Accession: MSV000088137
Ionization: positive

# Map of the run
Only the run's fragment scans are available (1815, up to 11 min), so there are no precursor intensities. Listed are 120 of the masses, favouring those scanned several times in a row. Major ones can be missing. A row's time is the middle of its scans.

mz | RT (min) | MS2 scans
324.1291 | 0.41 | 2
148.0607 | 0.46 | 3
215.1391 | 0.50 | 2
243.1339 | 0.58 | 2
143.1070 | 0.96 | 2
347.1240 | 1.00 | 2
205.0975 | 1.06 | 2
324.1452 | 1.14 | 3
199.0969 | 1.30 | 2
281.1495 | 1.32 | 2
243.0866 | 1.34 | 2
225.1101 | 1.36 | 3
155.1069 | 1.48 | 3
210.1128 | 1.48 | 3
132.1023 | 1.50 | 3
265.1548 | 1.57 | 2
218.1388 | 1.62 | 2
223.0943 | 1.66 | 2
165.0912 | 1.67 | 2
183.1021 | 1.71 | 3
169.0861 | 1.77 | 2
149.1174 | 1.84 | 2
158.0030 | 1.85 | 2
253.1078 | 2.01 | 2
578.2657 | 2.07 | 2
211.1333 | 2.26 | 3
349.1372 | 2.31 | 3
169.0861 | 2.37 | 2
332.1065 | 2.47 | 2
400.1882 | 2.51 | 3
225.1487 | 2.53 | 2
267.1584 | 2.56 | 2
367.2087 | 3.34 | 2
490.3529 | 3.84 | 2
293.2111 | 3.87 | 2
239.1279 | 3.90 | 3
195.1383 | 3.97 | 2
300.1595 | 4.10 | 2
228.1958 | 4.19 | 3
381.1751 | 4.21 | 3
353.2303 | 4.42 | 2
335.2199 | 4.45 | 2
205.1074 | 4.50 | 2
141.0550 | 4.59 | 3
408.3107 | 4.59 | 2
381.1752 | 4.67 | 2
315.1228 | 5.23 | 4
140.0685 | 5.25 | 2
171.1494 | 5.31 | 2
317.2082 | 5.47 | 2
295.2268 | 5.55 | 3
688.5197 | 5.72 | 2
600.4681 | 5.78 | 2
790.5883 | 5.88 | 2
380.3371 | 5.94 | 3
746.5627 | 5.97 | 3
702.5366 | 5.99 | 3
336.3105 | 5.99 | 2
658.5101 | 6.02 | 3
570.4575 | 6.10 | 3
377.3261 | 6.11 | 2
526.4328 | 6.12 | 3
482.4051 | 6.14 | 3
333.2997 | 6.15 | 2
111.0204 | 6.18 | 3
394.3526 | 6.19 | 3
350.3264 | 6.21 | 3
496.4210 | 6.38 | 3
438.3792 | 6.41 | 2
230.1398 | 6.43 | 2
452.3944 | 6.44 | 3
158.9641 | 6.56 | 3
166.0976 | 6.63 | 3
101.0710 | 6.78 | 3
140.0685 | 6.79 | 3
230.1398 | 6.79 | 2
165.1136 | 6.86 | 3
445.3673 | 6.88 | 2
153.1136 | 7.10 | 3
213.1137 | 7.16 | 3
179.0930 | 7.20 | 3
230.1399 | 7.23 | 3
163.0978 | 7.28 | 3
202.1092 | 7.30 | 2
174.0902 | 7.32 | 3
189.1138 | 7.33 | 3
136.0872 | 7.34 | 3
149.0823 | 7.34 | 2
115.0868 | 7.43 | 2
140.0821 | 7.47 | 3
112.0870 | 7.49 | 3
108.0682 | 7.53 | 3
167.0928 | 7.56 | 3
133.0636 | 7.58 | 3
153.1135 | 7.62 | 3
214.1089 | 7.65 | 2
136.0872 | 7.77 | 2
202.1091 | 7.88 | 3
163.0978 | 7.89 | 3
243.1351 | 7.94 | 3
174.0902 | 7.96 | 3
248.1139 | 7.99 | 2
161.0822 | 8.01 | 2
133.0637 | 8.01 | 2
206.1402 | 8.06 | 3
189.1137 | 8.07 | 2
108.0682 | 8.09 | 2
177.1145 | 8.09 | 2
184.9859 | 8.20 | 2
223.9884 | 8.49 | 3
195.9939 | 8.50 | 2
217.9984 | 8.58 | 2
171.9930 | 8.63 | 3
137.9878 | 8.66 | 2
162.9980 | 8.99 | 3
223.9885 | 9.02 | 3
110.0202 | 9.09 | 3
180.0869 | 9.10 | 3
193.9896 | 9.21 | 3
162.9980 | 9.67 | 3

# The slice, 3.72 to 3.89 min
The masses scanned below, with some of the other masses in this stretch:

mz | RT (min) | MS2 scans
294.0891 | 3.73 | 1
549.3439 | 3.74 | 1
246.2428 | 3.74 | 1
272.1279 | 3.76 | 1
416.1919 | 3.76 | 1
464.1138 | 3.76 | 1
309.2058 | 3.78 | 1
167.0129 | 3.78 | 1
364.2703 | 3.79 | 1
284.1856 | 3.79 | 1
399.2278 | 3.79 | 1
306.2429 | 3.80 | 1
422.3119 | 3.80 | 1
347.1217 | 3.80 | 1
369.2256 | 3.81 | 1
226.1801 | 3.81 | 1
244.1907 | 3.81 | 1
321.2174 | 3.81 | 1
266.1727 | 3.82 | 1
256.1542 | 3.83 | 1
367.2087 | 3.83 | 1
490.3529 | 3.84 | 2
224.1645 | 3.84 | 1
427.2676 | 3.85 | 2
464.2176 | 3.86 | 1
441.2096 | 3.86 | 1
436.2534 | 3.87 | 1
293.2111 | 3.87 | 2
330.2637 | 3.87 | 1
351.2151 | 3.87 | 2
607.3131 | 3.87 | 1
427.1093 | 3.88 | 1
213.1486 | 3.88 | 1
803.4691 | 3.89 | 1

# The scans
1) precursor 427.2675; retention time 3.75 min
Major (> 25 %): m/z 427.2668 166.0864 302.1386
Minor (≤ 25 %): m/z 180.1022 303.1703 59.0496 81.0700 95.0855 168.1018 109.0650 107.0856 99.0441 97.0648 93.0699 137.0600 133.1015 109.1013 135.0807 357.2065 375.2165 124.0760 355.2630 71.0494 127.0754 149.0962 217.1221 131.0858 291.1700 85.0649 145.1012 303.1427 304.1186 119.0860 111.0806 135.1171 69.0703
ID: Ion formula probably C21H40NaO7+. Another ion of the same compound would help confirm this.

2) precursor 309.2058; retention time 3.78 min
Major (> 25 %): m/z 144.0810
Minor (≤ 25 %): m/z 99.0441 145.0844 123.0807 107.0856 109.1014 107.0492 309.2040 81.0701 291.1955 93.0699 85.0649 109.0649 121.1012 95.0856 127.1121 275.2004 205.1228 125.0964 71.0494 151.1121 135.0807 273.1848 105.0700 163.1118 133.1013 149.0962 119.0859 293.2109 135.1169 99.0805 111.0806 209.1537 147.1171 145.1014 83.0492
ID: The ion is C18H29O4+. Much of the strong signal is not assigned to this ion.

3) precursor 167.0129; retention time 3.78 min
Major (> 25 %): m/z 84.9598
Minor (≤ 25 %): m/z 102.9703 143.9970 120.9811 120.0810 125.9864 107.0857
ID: Likely inorganic or metal-containing ion. (p = 0.80)

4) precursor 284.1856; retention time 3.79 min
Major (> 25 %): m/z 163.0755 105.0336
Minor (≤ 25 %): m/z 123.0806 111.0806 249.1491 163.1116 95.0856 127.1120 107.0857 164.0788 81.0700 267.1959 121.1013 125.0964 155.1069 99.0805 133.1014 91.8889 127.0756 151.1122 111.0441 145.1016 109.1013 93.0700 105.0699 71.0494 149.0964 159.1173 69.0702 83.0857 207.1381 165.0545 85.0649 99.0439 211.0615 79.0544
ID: Ion formula probably C15H26NO4+. (p = 0.83).
Possible structures for C15H22O4 [M+NH4]+ (probability): 10% CC1=COC2OC3(C)CCC4C(C)CCC1C24OO3 | 3% 4,8-Dihydroxyeudesm-7(11)-en-12,8-olide, CC1=C2CC3C(C)(O)CCCC3(C)CC2(O)OC1=O | 87% something else
Assigned peaks: 249.1491 = C15H21O3+ (loss of H2O + NH3) | 207.1381 = C13H19O2+ (loss of C2H7NO2) | 163.1116 = C11H15O+ (loss of C4H11NO3) | 159.1173 = C12H15+ | 155.1069 = C9H15O2+ (loss of C6H11NO2) | 151.1122 = C10H15O+ (loss of C5H11NO3) | 149.0964 = C10H13O+ (loss of C5H13NO3) | 145.1016 = C11H13+ | 133.1014 = C10H13+ (loss of C5H13NO4) | 127.1120 = C8H15O+ (loss of C7H11NO3) | 127.0756 = C7H11O2+ (loss of C8H15NO2) | 125.0964 = C8H13O+ (loss of C7H13NO3) | 123.0806 = C8H11O+ (loss of C7H15NO3) | 121.1013 = C9H13+ (loss of C6H13NO4) | 111.0806 = C7H11O+ (loss of C8H15NO3) | 111.0441 = C6H7O2+ (loss of C9H19NO2) | 109.1013 = C8H13+ (loss of C7H13NO4) | 107.0857 = C8H11+ (loss of C7H15NO4) | 105.0699 = C8H9+ (loss of C7H17NO4) | 105.0336 = C7H5O+ | 99.0805 = C6H11O+ (loss of C9H15NO3) | 99.0439 = C5H7O2+ (loss of C10H19NO2) | 95.0856 = C7H11+ (loss of C8H15NO4) | 93.0700 = C7H9+ (loss of C8H17NO4) | 85.0649 = C5H9O+ (loss of C10H17NO3) | 83.0857 = C6H11+ | 81.0700 = C6H9+ | 79.0544 = C6H7+ | 71.0494 = C4H7O+ | 69.0702 = C5H9+

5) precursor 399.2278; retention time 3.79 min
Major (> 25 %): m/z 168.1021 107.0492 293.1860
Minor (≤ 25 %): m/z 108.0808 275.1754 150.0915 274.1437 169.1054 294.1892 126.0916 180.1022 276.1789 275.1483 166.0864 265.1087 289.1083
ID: Ion C23H31N2O4+, likely [M+H]+ of C23H30N2O4; structure open. (p = 0.85).
Assigned peaks: 293.1860 = C16H25N2O3+ (loss of C7H6O) | 275.1754 = C16H23N2O2+ (loss of C7H8O2) | 274.1437 = C16H20NO3+ (loss of C7H11NO) | 168.1021 = C9H14NO2+ | 150.0915 = C9H12NO+ | 108.0808 = C7H10N+ | 107.0492 = C7H7O+

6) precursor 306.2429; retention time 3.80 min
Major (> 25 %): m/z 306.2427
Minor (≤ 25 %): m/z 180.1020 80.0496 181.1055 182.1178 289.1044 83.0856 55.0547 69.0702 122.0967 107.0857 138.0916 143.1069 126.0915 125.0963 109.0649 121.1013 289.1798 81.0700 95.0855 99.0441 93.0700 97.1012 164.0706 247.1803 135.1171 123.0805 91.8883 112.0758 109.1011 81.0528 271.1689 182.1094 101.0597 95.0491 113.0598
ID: The ion is C19H32NO2+. (p = 0.99).
Possible structures for C19H32NO2 [M]+ (probability): 11% 14-pyridin-1-ium-1-yltetradecanoic acid, O=C(O)CCCCCCCCCCCCC[n+]1ccccc1 | 89% something else
Assigned peaks: 306.2427 = precursor | 182.1178 = C10H16NO2+ (loss of C9H16) | 180.1020 = C10H14NO2+ (loss of C9H18) | 164.0706 = C9H10NO2+ (loss of C10H22) | 143.1069 = C8H15O2+ (loss of C11H17N) | 138.0916 = C8H12NO+ (loss of C11H20O) | 135.1171 = C10H15+ (loss of C9H17NO2) | 126.0915 = C7H12NO+ (loss of C12H20O) | 125.0963 = C8H13O+ (loss of C11H19NO) | 123.0805 = C8H11O+ (loss of C11H21NO) | 122.0967 = C8H12N+ (loss of C11H20O2) | 121.1013 = C9H13+ (loss of C10H19NO2) | 112.0758 = C6H10NO+ (loss of C13H22O) | 109.1011 = C8H13+ (loss of C11H19NO2) | 109.0649 = C7H9O+ (loss of C12H23NO) | 107.0857 = C8H11+ (loss of C11H21NO2) | 101.0597 = C5H9O2+ | 99.0441 = C5H7O2+ | 97.1012 = C7H13+ | 95.0855 = C7H11+ | 93.0700 = C7H9+ | 83.0856 = C6H11+ | 81.0700 = C6H9+ | 80.0496 = C5H6N+ | 69.0702 = C5H9+ | 55.0547 = C4H7+

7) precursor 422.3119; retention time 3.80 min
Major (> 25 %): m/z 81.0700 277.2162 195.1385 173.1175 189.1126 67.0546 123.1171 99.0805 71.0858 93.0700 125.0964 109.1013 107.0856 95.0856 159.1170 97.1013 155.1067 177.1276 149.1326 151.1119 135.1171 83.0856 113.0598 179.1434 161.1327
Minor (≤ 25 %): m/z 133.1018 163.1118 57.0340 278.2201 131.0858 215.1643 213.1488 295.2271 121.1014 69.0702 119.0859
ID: Probably MG 18:1;O3, C21H40O7, as [M+NH4]+. (p = 0.84).
Assigned peaks: 295.2271 = C18H31O3+ | 277.2162 = C18H29O2+ | 215.1643 = C12H23O3+ | 213.1488 = C12H21O3+ | 195.1385 = C12H19O2+ | 189.1126 = C9H17O4+ | 179.1434 = C12H19O+ | 177.1276 = C12H17O+ | 173.1175 = C9H17O3+ | 163.1118 = C11H15O+ | 161.1327 = C12H17+ | 159.1170 = C12H15+ | 155.1067 = C9H15O2+ | 151.1119 = C10H15O+ | 149.1326 = C11H17+ | 135.1171 = C10H15+ | 133.1018 = C10H13+ | 131.0858 = C10H11+ | 125.0964 = C8H13O+ | 123.1171 = C9H15+ | 121.1014 = C9H13+ | 119.0859 = C9H11+ | 113.0598 = C6H9O2+ | 109.1013 = C8H13+ | 107.0856 = C8H11+ | 99.0805 = C6H11O+ | 97.1013 = C7H13+ | 95.0856 = C7H11+ | 93.0700 = C7H9+ | 83.0856 = C6H11+ | 81.0700 = C6H9+ | 71.0858 = C5H11+ | 69.0702 = C5H9+ | 67.0546 = C5H7+ | 57.0340 = C3H5O+

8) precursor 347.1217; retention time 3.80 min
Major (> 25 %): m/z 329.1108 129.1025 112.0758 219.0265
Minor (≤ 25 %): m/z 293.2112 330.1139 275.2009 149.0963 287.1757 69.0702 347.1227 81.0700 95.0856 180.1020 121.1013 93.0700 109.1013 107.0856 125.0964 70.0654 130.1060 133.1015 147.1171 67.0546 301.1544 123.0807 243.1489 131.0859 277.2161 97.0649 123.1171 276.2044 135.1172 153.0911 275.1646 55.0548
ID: Ion formula probably C15H18F3N2O4+. (p = 0.58).
Possible structures for C15H17F3N2O4 [M+H]+ (probability): 38% meta-O-Dealkylated flecainide lactam, O=C1CCCC(CNC(=O)c2cc(O)ccc2OCC(F)(F)F)N1 | 62% something else
Assigned peaks: 347.1227 = precursor | 329.1108 = C15H16F3N2O3+ (loss of H2O) | 180.1020 = C10H14NO2+ (loss of C5H4F3NO2) | 153.0911 = C9H13O2+ (loss of C6H5F3N2O2) | 149.0963 = C10H13O+ (loss of C5H5F3N2O3) | 147.1171 = C11H15+ | 133.1015 = C10H13+ | 129.1025 = C6H13N2O+ | 125.0964 = C8H13O+ | 123.1171 = C9H15+ | 123.0807 = C8H11O+ | 121.1013 = C9H13+ | 112.0758 = C6H10NO+ | 109.1013 = C8H13+ | 107.0856 = C8H11+ | 97.0649 = C6H9O+ | 95.0856 = C7H11+ | 93.0700 = C7H9+ | 81.0700 = C6H9+ | 70.0654 = C4H8N+ | 69.0702 = C5H9+ | 67.0546 = C5H7+ | 55.0548 = C4H7+

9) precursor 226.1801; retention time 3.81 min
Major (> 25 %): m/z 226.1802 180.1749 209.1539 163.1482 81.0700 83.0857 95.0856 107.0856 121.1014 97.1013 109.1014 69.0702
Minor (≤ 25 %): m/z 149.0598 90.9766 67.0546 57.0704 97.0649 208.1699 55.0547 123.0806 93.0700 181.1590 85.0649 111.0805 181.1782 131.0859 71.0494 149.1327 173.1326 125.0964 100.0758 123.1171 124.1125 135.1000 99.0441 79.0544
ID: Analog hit: FA 13:1;O2 | [M+H-H2O]+ | delta -0.9840 | +HN -O. (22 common, 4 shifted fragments) Ion formula C13H24NO2+. The formula is firmer than the structure.
Assigned peaks: 226.1802 = precursor | 181.1590 = C12H21O+ (loss of CH3NO) | 180.1749 = C12H22N+ (loss of CH2O2) | 163.1482 = C12H19+ (loss of CH5NO2) | 125.0964 = C8H13O+ (loss of C5H11NO) | 124.1125 = C8H14N+ (loss of C5H10O2) | 123.1171 = C9H15+ (loss of C4H9NO2) | 121.1014 = C9H13+ (loss of C4H11NO2) | 111.0805 = C7H11O+ (loss of C6H13NO) | 109.1014 = C8H13+ (loss of C5H11NO2) | 107.0856 = C8H11+ (loss of C5H13NO2) | 100.0758 = C5H10NO+ (loss of C8H14O) | 97.1013 = C7H13+ (loss of C6H11NO2) | 97.0649 = C6H9O+ (loss of C7H15NO) | 95.0856 = C7H11+ (loss of C6H13NO2) | 93.0700 = C7H9+ (loss of C6H15NO2) | 85.0649 = C5H9O+ (loss of C8H15NO) | 83.0857 = C6H11+ (loss of C7H13NO2) | 81.0700 = C6H9+ (loss of C7H15NO2) | 79.0544 = C6H7+ (loss of C7H17NO2) | 71.0494 = C4H7O+ (loss of C9H17NO) | 69.0702 = C5H9+ (loss of C8H15NO2) | 67.0546 = C5H7+ (loss of C8H17NO2) | 57.0704 = C4H9+ (loss of C9H15NO2) | 55.0547 = C4H7+ (loss of C9H17NO2)

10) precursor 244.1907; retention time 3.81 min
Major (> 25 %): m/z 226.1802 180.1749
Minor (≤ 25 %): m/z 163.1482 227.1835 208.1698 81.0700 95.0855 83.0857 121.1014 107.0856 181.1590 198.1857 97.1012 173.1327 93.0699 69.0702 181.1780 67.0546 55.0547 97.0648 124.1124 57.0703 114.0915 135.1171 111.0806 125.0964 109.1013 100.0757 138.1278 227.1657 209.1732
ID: Ion C13H26NO3+, likely [M+H]+ of C13H25NO3; structure open. (p = 0.98). Class: Fatty Acyls.
Possible structures for C13H25NO3 [M+H]+ (probability): 21% 13-amino-13-oxotridecanoic acid, NC(=O)CCCCCCCCCCCC(=O)O (in silico) | 79% something else
Assigned peaks: 226.1802 = C13H24NO2+ (loss of H2O) | 208.1698 = C13H22NO+ (loss of 2 H2O) | 198.1857 = C12H24NO+ (loss of CH2O2) | 181.1590 = C12H21O+ (loss of CH5NO2) | 180.1749 = C12H22N+ (loss of CH2O2 + H2O) | 173.1327 = C13H17+ | 163.1482 = C12H19+ | 121.1014 = C9H13+ | 107.0856 = C8H11+ | 97.1012 = C7H13+ (loss of C6H13NO3) | 95.0855 = C7H11+ (loss of C6H15NO3) | 93.0699 = C7H9+ | 83.0857 = C6H11+ (loss of C7H15NO3) | 81.0700 = C6H9+ (loss of C7H17NO3) | 69.0702 = C5H9+ (loss of C8H17NO3)

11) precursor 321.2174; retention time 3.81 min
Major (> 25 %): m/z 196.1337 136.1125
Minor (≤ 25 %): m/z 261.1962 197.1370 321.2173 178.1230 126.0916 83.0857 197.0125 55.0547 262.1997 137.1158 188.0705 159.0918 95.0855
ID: Ion formula probably C18H29N2O3+. (p = 0.81).
Assigned peaks: 321.2173 = precursor | 261.1962 = C16H25N2O+ (loss of C2H4O2) | 196.1337 = C11H18NO2+ (loss of C7H11NO) | 178.1230 = C11H16NO+ (loss of C7H13NO2) | 136.1125 = C9H14N+ (loss of C9H15NO3) | 126.0916 = C7H12NO+ (loss of C11H17NO2) | 83.0857 = C6H11+ | 55.0547 = C4H7+

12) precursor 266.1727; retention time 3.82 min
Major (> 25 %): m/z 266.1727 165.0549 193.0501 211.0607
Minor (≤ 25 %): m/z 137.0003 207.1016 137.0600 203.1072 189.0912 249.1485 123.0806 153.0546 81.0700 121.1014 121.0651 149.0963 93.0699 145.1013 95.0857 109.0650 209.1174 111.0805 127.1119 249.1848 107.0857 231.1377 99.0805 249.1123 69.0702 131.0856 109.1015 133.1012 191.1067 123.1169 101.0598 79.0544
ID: Appears at about the same time as scan 10, and together they fit one molecule, C13H25NO3, as [M+H]+ there and [M+Na]+ here. Without that clue: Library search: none. Formula: undetermined. By mass alone: 127.1119 C8H15O+, 123.1169 C9H15+, 111.0805 C7H11O+, 109.1015 C8H13+, 101.0598 C5H9O2+, 99.0805 C6H11O+, 95.0857 C7H11+, 81.0700 C6H9+, 69.0702 C5H9+.

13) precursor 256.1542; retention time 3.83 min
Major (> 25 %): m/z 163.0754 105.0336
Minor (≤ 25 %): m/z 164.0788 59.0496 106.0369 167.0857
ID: Ion C13H22NO4+, likely [M+NH4]+ of C13H18O4; structure open. (p = 0.97). Class: Benzene and substituted derivatives.
Possible structures for C13H18O4 [M+NH4]+ (probability): 13% 1-(2-hydroxypropoxy)propan-2-yl benzoate, CC(O)COCC(C)OC(=O)c1ccccc1 | 10% 1-(1-hydroxypropan-2-yloxy)propan-2-yl benzoate, CC(CO)OCC(C)OC(=O)c1ccccc1 | 4% 2-(2-hydroxypropoxy)propyl benzoate, CC(O)COC(C)COC(=O)c1ccccc1 | 3% 2-(1-hydroxypropan-2-yloxy)propyl benzoate, CC(CO)OC(C)COC(=O)c1ccccc1 | 70% something else
Assigned peaks: 163.0754 = C10H11O2+ | 105.0336 = C7H5O+ | 59.0496 = C3H7O+ (loss of C10H15NO3)

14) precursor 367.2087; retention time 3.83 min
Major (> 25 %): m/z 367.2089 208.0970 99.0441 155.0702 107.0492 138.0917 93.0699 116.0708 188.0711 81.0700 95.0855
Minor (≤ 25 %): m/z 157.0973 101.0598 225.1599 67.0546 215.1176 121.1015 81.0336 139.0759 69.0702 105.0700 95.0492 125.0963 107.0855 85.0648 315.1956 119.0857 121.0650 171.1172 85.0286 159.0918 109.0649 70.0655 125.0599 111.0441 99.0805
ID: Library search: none. Tentative formulas, best first: C16H27N6O4+ 0.37. By mass alone: 171.1172 C13H15+, 159.0918 C10H11N2+, 157.0973 C7H13N2O2+, 155.0702 C8H11O3+, 139.0759 C8H11O2+, 138.0917 C8H12NO+, 125.0963 C8H13O+, 125.0599 C7H9O2+, 121.1015 C9H13+, 121.0650 C8H9O+, 119.0857 C9H11+, 116.0708 C5H10NO2+, 111.0441 C6H7O2+, 109.0649 C7H9O+, 107.0855 C8H11+, 107.0492 C7H7O+, 105.0700 C8H9+, 101.0598 C5H9O2+, 99.0805 C6H11O+, 99.0441 C5H7O2+, 95.0855 C7H11+, 95.0492 C6H7O+, 93.0699 C7H9+, 85.0648 C5H9O+, 85.0286 C4H5O2+, 81.0700 C6H9+, 81.0336 C5H5O+, 70.0655 C4H8N+, 69.0702 C5H9+, 67.0546 C5H7+. Possible markers: 159.0918 (tryptophan immonium), 70.0655 (proline immonium).

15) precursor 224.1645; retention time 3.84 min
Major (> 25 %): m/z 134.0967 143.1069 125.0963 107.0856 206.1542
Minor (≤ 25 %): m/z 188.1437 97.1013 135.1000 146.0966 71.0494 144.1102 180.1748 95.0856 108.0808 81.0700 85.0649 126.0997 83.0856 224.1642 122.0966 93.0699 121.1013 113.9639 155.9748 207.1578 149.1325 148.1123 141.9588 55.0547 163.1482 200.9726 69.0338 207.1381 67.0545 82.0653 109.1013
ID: The ion is C13H22NO2+. (p = 1.00).
Assigned peaks: 224.1642 = precursor | 206.1542 = C13H20NO+ (loss of H2O) | 188.1437 = C13H18N+ (loss of 2 H2O) | 180.1748 = C12H22N+ (loss of CO2) | 146.0966 = C10H12N+ | 143.1069 = C8H15O2+ (loss of C5H7N) | 134.0967 = C9H12N+ (loss of C4H10O2) | 125.0963 = C8H13O+ (loss of C5H9NO) | 122.0966 = C8H12N+ (loss of C5H10O2) | 121.1013 = C9H13+ (loss of C4H9NO2) | 108.0808 = C7H10N+ (loss of C6H12O2) | 107.0856 = C8H11+ (loss of C5H11NO2) | 97.1013 = C7H13+ (loss of C6H9NO2) | 95.0856 = C7H11+ (loss of C6H11NO2) | 93.0699 = C7H9+ (loss of C6H13NO2) | 85.0649 = C5H9O+ (loss of C8H13NO) | 83.0856 = C6H11+ (loss of C7H11NO2) | 81.0700 = C6H9+ (loss of C7H13NO2) | 71.0494 = C4H7O+ (loss of C9H15NO)

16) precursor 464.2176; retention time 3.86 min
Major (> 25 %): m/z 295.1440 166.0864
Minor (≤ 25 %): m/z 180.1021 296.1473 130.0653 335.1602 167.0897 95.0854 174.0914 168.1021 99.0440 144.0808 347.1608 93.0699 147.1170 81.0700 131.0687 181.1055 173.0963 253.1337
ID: Ion C26H30N3O5+, likely [M+H]+ of C26H29N3O5; structure open. (p = 0.73).
Possible structures for C26H29N3O5 [M+H]+ (probability): 7% Cc1c(O)[nH]c(Cc2[nH]c(Cc3c[nH]c4ccccc34)c(C)c2CCC(=O)O)c1CCC(=O)O (in silico) | 6% Cc1c(O)[nH]c(Cc2[nH]c(Cc3cc4ccccc4[nH]3)c(C)c2CCC(=O)O)c1CCC(=O)O (in silico) | 87% something else
Assigned peaks: 335.1602 = C17H23N2O5+ (loss of C9H7N) | 295.1440 = C18H19N2O2+ (loss of C8H11NO3) | 180.1021 = C10H14NO2+ | 174.0914 = C11H12NO+ | 166.0864 = C9H12NO2+ | 130.0653 = C9H8N+ | 95.0854 = C7H11+

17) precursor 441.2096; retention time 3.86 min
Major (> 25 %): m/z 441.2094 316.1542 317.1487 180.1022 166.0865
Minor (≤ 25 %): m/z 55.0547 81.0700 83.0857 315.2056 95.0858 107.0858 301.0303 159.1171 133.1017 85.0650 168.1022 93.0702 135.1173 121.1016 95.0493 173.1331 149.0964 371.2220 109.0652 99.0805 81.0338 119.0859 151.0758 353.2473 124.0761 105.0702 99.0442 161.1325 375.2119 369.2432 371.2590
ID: Ion formula probably C20H34NaO9+. This scan alone may not settle the call. (p = 0.85).
Assigned peaks: 441.2094 = precursor | 173.1331 = C13H17+ | 161.1325 = C12H17+ | 159.1171 = C12H15+ | 151.0758 = C9H11O2+ | 149.0964 = C10H13O+ | 135.1173 = C10H15+ | 133.1017 = C10H13+ | 121.1016 = C9H13+ | 119.0859 = C9H11+ | 109.0652 = C7H9O+ | 107.0858 = C8H11+ | 105.0702 = C8H9+ | 99.0805 = C6H11O+ | 99.0442 = C5H7O2+ | 95.0858 = C7H11+ | 95.0493 = C6H7O+ | 93.0702 = C7H9+ | 85.0650 = C5H9O+ | 83.0857 = C6H11+ | 81.0700 = C6H9+ | 81.0338 = C5H5O+ | 55.0547 = C4H7+

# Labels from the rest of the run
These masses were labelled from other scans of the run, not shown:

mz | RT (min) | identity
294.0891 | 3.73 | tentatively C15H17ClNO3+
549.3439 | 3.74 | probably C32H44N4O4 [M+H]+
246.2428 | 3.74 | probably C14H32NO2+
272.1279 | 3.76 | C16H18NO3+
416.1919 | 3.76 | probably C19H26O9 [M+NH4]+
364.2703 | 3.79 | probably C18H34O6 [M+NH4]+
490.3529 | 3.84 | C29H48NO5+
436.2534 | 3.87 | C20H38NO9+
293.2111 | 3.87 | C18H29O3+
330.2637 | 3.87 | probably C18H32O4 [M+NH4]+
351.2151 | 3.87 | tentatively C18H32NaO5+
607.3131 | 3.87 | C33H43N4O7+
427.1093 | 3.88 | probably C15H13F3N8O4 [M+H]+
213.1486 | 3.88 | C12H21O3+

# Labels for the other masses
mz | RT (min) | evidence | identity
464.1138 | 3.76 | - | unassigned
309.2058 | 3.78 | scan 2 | probably C18H29O4+ (the spectrum may be mixed)
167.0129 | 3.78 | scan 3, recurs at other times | probably an inorganic or metal-containing ion (perhaps background, or a peak's tail)
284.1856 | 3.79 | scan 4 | tentatively C15H26NO4+
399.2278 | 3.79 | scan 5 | probably C23H30N2O4 [M+H]+
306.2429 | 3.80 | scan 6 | C19H32NO2+
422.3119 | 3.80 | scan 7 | likely MG 18:1;O3, C21H40O7 [M+NH4]+
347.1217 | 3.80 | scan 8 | tentatively C15H18F3N2O4+
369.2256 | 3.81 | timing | probably [M+Na]+ of the molecule that gives 364.2703 (C18H34O6)
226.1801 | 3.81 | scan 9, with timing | probably [M+H-H2O]+ of the molecule that gives 244.1907 (C13H25NO3)
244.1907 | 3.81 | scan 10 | probably C13H25NO3 [M+H]+
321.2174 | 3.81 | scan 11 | tentatively C18H29N2O3+
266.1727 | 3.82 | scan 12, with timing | probably [M+Na]+ of the molecule that gives 244.1907 (C13H25NO3)
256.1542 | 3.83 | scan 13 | probably C13H18O4 [M+NH4]+
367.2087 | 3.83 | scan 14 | unassigned
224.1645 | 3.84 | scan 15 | C13H22NO2+
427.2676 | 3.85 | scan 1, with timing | probably [M+Na]+ of the molecule that gives 422.3119 (likely MG 18:1;O3)
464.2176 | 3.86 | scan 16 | probably C26H29N3O5 [M+H]+
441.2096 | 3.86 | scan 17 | tentatively C20H34NaO9+
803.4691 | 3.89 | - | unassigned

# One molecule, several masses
- At 3.79 min, 2 masses probably come from one molecule, C18H34O6: 364.2703 [M+NH4]+ and 369.2256 [M+Na]+.
- At 3.80 min, 2 masses probably come from one molecule, likely MG 18:1;O3 (C21H40O7): 422.3119 [M+NH4]+ and 427.2676 [M+Na]+.
- At 3.81 min, 3 masses probably come from one molecule, C13H25NO3: 244.1907 [M+H]+, 266.1727 [M+Na]+ and 226.1801 [M+H-H2O]+.